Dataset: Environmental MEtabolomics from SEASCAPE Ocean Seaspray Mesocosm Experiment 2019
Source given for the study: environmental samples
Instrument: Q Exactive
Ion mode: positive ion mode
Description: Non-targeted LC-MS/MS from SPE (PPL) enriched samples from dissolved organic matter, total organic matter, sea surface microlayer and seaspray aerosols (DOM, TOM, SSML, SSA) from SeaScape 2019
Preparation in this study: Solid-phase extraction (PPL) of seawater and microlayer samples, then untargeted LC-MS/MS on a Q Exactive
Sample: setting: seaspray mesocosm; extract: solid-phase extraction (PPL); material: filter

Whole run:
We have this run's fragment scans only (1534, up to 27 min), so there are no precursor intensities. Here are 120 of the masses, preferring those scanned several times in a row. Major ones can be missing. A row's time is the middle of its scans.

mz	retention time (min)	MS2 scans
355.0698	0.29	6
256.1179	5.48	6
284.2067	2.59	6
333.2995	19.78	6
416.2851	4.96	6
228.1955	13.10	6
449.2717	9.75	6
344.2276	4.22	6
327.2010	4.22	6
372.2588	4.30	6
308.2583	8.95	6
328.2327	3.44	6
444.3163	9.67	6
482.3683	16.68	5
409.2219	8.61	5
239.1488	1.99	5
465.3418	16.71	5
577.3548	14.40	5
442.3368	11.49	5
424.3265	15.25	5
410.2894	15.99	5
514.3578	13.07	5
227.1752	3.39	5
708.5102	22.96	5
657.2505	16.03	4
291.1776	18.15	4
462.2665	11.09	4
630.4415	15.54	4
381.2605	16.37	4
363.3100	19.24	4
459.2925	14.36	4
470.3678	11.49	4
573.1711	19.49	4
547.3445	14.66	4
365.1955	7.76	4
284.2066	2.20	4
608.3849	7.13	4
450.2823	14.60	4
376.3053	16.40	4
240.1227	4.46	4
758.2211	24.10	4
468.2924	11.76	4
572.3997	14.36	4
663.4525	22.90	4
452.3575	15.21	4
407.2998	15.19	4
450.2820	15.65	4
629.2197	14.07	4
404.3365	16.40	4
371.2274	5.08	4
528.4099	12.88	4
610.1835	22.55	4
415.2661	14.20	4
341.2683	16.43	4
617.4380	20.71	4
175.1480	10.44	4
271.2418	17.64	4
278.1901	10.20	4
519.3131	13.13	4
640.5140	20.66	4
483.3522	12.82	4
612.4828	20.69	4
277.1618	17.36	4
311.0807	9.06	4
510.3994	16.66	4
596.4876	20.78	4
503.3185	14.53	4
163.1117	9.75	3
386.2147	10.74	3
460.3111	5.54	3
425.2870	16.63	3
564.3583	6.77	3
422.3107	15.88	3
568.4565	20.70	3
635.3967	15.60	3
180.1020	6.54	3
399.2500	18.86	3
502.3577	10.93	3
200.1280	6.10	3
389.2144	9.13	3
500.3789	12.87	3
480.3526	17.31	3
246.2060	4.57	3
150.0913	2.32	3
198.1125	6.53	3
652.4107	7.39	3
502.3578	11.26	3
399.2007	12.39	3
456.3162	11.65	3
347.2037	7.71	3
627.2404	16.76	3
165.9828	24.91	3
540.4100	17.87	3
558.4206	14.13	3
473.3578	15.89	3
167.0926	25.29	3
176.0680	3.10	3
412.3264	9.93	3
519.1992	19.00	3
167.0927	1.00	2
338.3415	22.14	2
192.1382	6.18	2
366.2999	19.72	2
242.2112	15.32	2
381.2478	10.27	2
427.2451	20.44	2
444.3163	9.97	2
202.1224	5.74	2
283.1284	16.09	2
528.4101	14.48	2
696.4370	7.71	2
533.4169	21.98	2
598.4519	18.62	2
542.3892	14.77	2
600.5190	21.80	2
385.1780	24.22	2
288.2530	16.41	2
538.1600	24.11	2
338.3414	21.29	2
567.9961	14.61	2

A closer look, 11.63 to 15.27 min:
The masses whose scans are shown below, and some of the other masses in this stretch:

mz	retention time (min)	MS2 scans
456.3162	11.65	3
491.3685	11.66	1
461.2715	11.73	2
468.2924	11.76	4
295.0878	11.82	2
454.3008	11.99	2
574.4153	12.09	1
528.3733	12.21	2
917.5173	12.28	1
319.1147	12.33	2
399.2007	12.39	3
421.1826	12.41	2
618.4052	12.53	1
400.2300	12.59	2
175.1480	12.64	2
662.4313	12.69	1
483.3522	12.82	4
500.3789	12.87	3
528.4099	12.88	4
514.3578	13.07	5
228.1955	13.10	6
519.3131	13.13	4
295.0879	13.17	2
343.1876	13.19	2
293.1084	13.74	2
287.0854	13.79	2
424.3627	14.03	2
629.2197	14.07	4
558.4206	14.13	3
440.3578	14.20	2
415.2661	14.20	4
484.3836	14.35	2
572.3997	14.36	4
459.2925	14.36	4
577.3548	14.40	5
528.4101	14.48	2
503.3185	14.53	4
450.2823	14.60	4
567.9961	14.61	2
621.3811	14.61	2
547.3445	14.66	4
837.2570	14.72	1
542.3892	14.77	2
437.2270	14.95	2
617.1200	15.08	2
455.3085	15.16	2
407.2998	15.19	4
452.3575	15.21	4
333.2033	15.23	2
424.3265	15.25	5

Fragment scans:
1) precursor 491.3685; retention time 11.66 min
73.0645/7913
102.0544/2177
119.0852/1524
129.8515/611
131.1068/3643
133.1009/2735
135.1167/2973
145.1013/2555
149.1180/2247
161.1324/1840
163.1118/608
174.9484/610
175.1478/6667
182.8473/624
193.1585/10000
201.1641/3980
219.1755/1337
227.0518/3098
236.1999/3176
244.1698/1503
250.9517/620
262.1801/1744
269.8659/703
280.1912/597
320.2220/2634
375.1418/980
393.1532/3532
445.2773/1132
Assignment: Small ions: 163.1118 C11H15O+, 161.1324 C12H17+, 145.1013 C11H13+, 135.1167 C10H15+, 133.1009 C10H13+, 131.1068 C7H15O2+, 119.0852 C9H11+, 102.0544 C4H8NO2+, 73.0645 C4H9O+. Formula candidates: C25H51N2O7+, score 0.27. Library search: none.

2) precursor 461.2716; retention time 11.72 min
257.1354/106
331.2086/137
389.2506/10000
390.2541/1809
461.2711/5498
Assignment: Likely formula C21H42O9 ([M+Na]+, ion C21H42NaO9+).
Peak assignments:
461.2711 C21H42NaO9+ precursor
389.2506 C18H38NaO7+ (C3H4O2 lost)
Candidates for C21H42O9 [M+Na]+, with the chance of each:
CC(O)COC(C)COC(C)COC(C)COC(C)COC(C)COCCC(=O)O: 0.24
CC(O)COC(C)COC(C)COC(C)COC(C)COC(C)COC(C)C(=O)O (in silico): 0.11
something else: 0.65

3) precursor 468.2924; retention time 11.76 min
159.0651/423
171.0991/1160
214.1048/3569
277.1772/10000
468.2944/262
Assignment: Best ion formula, uncertain: C23H43NNaO7+.
Peak assignments:
468.2944 C23H43NNaO7+ precursor
277.1772 C15H26NaO3+
214.1048 C8H17NNaO4+
171.0991 C7H16NaO3+
159.0651 C7H11O4+

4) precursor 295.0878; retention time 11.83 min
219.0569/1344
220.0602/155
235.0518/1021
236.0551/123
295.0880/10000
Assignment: Tentatively O=P(Oc1ccccc1)(c1ccccc1)c1ccccc1 (C18H15O2P, [M+H]+). Likely class: Benzene and substituted derivatives.
Peak assignments:
295.0880 C18H16O2P+ precursor
219.0569 C12H12O2P+ (C6H4 lost)
Candidates for C18H15O2P [M+H]+, with the chance of each:
O=P(Oc1ccccc1)(c1ccccc1)c1ccccc1: 0.54
something else: 0.46

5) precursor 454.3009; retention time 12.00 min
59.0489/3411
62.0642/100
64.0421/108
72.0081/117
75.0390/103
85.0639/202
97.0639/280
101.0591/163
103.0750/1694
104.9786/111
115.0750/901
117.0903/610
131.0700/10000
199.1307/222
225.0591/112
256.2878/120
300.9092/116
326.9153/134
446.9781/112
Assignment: Best ion formula, uncertain: C21H44NO9+.
Peak assignments:
131.0700 C6H11O3+
117.0903 C6H13O2+
115.0750 C6H11O2+
103.0750 C5H11O2+
59.0489 C3H7O+

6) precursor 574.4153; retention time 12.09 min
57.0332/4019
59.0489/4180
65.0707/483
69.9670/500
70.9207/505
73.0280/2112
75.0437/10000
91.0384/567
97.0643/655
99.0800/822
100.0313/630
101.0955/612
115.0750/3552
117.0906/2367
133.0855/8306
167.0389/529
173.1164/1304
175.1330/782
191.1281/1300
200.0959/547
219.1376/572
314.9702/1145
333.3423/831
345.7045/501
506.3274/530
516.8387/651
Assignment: Likely formula C27H56O11 ([M+NH4]+, ion C27H60NO11+).
Peak assignments:
219.1376 C14H19O2+
191.1281 C9H19O4+
175.1330 C9H19O3+
173.1164 C9H17O3+
133.0855 C6H13O3+
117.0906 C6H13O2+
115.0750 C6H11O2+
101.0955 C6H13O+
99.0800 C6H11O+
97.0643 C6H9O+
91.0384 C3H7O3+
75.0437 C3H7O2+
73.0280 C3H5O2+
59.0489 C3H7O+
57.0332 C3H5O+

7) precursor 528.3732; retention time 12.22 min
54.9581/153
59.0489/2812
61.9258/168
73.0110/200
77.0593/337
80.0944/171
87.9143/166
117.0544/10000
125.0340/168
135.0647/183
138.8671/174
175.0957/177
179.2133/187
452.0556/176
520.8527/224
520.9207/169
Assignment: Likely formula C25H50O10 ([M+NH4]+, ion C25H54NO10+).
Peak assignments:
117.0544 C5H9O3+
59.0489 C3H7O+

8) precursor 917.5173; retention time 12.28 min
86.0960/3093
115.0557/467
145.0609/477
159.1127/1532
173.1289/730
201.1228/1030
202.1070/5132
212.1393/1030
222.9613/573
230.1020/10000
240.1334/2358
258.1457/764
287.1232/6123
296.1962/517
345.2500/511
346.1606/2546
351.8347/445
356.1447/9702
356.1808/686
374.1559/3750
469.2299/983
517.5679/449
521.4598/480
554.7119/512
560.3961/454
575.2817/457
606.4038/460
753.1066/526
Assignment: Small ions: 159.1127 C7H15N2O2+, 86.0960 C5H12N+. Commonly read as 86.0960 (leucine or isoleucine immonium), though other structures fit. No confident formula. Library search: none.

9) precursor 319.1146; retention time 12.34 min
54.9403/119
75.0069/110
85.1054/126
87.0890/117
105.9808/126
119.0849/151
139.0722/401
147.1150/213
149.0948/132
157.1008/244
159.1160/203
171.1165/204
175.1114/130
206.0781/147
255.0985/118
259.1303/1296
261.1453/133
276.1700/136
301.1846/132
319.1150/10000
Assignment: Tentatively Deoxynivalenol, CC1=CC2OC3C(O)CC(C)(C34CO4)C2(CO)C(O)C1=O (C15H20O6, [M+Na]+).
Peak assignments:
319.1150 C15H20NaO6+ precursor
255.0985 C14H16NaO3+ (CH2O2 + H2O lost)
175.1114 C12H15O+
171.1165 C13H15+
159.1160 C12H15+
157.1008 C12H13+
149.0948 C10H13O+
139.0722 C6H12NaO2+
119.0849 C9H11+
75.0069 C2H3O3+
Candidates for C15H20O6 [M+Na]+, with the chance of each:
Deoxynivalenol, CC1=CC2OC3C(O)CC(C)(C34CO4)C2(CO)C(O)C1=O: 0.51
something else: 0.49

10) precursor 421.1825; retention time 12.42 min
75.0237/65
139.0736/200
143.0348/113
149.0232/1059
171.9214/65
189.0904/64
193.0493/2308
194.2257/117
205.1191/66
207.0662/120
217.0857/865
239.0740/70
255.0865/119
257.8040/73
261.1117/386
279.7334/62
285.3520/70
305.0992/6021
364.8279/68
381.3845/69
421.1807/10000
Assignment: Likely formula C20H30O8 ([M+Na]+, ion C20H30NaO8+). Likely class: Benzene and substituted derivatives.
Peak assignments:
421.1807 C20H30NaO8+ precursor
305.0992 C14H18NaO6+
261.1117 C15H17O4+
217.0857 C13H13O3+
193.0493 C10H9O4+
149.0232 C8H5O3+
Candidates for C20H30O8 [M+Na]+, with the chance of each:
bis[2-(2-ethoxyethoxy)ethyl] benzene-1,2-dicarboxylate, CCOCCOCCOC(=O)c1ccccc1C(=O)OCCOCCOCC: 0.24
bis[2-(2-ethoxyethoxy)ethyl] benzene-1,3-dicarboxylate, CCOCCOCCOC(=O)c1cccc(C(=O)OCCOCCOCC)c1: 0.06
bis[2-(2-ethoxyethoxy)ethyl] benzene-1,4-dicarboxylate, CCOCCOCCOC(=O)c1ccc(C(=O)OCCOCCOCC)cc1: 0.05
bis[1-(1-ethoxyethoxy)ethyl] benzene-1,4-dicarboxylate, CCOC(C)OC(C)OC(=O)c1ccc(C(=O)OC(C)OC(C)OCC)cc1: 0.04
CC(O)COCC(C)OC(=O)c1ccc(C(=O)OC(C)COCC(C)O)cc1: 0.04
something else: 0.57

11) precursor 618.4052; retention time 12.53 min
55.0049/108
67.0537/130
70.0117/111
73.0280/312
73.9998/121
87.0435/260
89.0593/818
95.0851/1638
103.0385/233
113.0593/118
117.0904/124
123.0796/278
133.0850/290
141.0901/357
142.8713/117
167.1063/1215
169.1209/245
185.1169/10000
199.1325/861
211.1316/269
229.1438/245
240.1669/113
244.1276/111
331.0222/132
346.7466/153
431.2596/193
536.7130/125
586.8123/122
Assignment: Best ion formula, uncertain: C28H60NO13+. The call may need more than this one scan.
Peak assignments:
199.1325 C11H19O3+
185.1169 C10H17O3+
167.1063 C10H15O2+
95.0851 C7H11+
89.0593 C4H9O2+

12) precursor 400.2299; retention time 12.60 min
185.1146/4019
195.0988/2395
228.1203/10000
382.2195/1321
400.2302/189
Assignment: Likely formula C18H35NO7 ([M+Na]+, ion C18H35NNaO7+).
Peak assignments:
400.2302 C18H35NNaO7+ precursor
382.2195 C18H33NNaO6+ (H2O lost)
228.1203 C9H19NNaO4+
195.0988 C9H16NaO3+
185.1146 C8H18NaO3+

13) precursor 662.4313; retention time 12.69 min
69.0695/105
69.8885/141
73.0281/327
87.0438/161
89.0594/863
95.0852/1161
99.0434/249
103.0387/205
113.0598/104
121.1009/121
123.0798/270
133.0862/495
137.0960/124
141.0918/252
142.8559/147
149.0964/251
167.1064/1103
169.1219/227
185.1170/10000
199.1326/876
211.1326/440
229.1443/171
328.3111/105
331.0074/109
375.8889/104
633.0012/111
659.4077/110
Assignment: Formula candidates: C30H64NO14+, score 0.57. Top candidate: [M+NH4]+ of C30H60O14. If C30H64NO14+: fragments: 211.1326 C12H19O3+, 199.1326 C11H19O3+, 185.1170 C10H17O3+, 167.1064 C10H15O2+, 133.0862 C6H13O3+, 95.0852 C7H11+, 89.0594 C4H9O2+. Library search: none.

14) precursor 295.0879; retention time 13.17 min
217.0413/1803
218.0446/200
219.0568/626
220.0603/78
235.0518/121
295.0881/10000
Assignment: Likely formula C18H15O2P ([M+H]+, ion C18H16O2P+). Likely class: Benzene and substituted derivatives.
Peak assignments:
295.0881 C18H16O2P+ precursor
219.0568 C12H12O2P+ (C6H4 lost)
217.0413 C12H10O2P+ (C6H6 lost)

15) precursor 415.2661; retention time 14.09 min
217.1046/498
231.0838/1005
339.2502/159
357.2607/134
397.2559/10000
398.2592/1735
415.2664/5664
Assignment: Likely formula C20H40O7 ([M+Na]+, ion C20H40NaO7+).
Peak assignments:
415.2664 C20H40NaO7+ precursor
397.2559 C20H38NaO6+ (H2O lost)
231.0838 C8H16NaO6+
217.1046 C8H18NaO5+

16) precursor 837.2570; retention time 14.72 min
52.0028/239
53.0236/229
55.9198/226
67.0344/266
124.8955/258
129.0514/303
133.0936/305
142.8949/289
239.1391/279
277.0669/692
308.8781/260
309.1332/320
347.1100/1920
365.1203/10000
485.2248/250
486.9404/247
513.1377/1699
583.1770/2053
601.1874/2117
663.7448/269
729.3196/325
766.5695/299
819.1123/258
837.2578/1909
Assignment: Likely formula C40H46O18 ([M+Na]+, ion C40H46NaO18+).
Peak assignments:
837.2578 C40H46NaO18+ precursor
601.1874 C28H34NaO13+
583.1770 C28H32NaO12+
513.1377 C26H25O11+
365.1203 C16H22NaO8+
347.1100 C16H20NaO7+
277.0669 C12H14NaO6+
Candidates for C40H46O18 [M+Na]+, with the chance of each:
O=C(OCCOCCO)c1ccccc1C(=O)OCCOCCOC(=O)c1ccccc1C(=O)OCCOCCOC(=O)c1ccccc1C(=O)OCCOCCO (in silico): 0.14
COCC(O)COC(=O)c1ccccc1C(=O)OCCOCCOC(=O)c1ccccc1C(=O)OCCOCCOC(=O)c1ccccc1C(=O)OCC(O)COC (in silico): 0.04
something else: 0.82

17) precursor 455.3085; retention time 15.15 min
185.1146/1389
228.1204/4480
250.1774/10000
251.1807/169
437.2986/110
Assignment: Formula candidates: C22H44N2NaO6+, score 0.11. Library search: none.

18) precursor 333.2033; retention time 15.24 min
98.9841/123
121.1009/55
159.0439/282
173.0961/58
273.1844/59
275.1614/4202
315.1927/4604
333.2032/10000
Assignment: The ion is C18H30NaO4+.
Peak assignments:
333.2032 C18H30NaO4+ precursor
315.1927 C18H28NaO3+ (H2O lost)
275.1614 C15H24NaO3+ (C3H6O lost)

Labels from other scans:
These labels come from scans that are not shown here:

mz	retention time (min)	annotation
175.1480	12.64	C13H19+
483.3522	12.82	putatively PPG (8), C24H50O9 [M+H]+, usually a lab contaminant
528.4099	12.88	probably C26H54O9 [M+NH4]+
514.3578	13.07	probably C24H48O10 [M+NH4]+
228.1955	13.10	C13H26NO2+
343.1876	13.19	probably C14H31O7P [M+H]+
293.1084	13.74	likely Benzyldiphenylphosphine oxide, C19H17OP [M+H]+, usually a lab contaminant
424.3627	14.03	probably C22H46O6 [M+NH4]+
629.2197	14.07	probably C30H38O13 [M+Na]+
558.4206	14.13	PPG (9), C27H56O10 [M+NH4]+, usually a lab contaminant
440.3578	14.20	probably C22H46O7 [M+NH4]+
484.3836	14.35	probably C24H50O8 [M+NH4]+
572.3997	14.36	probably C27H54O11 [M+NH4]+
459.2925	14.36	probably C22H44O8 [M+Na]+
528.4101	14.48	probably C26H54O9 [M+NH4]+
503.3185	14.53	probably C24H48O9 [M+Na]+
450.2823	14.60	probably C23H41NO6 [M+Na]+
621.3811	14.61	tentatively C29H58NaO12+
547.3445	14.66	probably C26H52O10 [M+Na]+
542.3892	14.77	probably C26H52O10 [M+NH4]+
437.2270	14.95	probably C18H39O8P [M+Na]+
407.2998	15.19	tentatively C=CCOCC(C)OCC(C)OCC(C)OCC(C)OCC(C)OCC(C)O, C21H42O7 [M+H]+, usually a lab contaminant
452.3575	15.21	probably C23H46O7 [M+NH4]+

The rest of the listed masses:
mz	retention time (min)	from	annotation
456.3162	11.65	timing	probably [M+NH4]+ of the molecule that gives 461.2715 (C21H42O9)
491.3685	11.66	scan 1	unlabelled
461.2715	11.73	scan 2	probably C21H42O9 [M+Na]+
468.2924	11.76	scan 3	tentatively C23H43NNaO7+
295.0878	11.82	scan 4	tentatively O=P(Oc1ccccc1)(c1ccccc1)c1ccccc1, C18H15O2P [M+H]+, usually a lab contaminant
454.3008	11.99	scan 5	tentatively C21H44NO9+
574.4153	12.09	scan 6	probably C27H56O11 [M+NH4]+
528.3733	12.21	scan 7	probably C25H50O10 [M+NH4]+
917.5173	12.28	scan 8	unlabelled
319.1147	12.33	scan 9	tentatively Deoxynivalenol, C15H20O6 [M+Na]+
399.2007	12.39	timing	probably [M+H]+ of the molecule that gives 421.1826 (C20H30O8)
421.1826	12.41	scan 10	probably C20H30O8 [M+Na]+
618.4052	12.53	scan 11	tentatively C28H60NO13+
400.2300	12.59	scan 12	probably C18H35NO7 [M+Na]+
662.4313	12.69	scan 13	unlabelled
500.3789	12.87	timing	probably [M+NH4]+ of the molecule that gives 483.3522 (putatively PPG (8)), usually a lab contaminant
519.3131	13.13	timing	probably [M+Na]+ of the molecule that gives 514.3578 (C24H48O10)
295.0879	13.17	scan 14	probably C18H15O2P [M+H]+
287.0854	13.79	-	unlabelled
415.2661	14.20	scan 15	probably C20H40O7 [M+Na]+
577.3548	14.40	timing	probably [M+Na]+ of the molecule that gives 572.3997 (C27H54O11)
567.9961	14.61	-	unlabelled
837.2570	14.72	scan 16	probably C40H46O18 [M+Na]+
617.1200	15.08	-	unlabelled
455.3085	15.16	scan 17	unlabelled
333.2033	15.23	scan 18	C18H30NaO4+
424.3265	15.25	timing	probably [M+NH4]+ of the molecule that gives 407.2998 (tentatively C=CCOCC(C)OCC(C)OCC(C)OCC(C)OCC(C)OCC(C)O), usually a lab contaminant

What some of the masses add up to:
- At 11.73 min, 2 masses probably come from one molecule, C21H42O9: 461.2715 [M+Na]+ and 456.3162 [M+NH4]+.
- At 12.41 min, 2 masses probably come from one molecule, C20H30O8: 421.1826 [M+Na]+ and 399.2007 [M+H]+.
- At 12.82 min, 2 masses probably come from one molecule, putatively PPG (8) (C24H50O9), usually a lab contaminant: 483.3522 [M+H]+ and 500.3789 [M+NH4]+.
- At 13.07 min, 2 masses probably come from one molecule, C24H48O10: 514.3578 [M+NH4]+ and 519.3131 [M+Na]+.
- At 14.36 min, 2 masses probably come from one molecule, C27H54O11: 572.3997 [M+NH4]+ and 577.3548 [M+Na]+.
- At 15.19 min, 2 masses probably come from one molecule, tentatively C=CCOCC(C)OCC(C)OCC(C)OCC(C)OCC(C)OCC(C)O (C21H42O7), usually a lab contaminant: 407.2998 [M+H]+ and 424.3265 [M+NH4]+.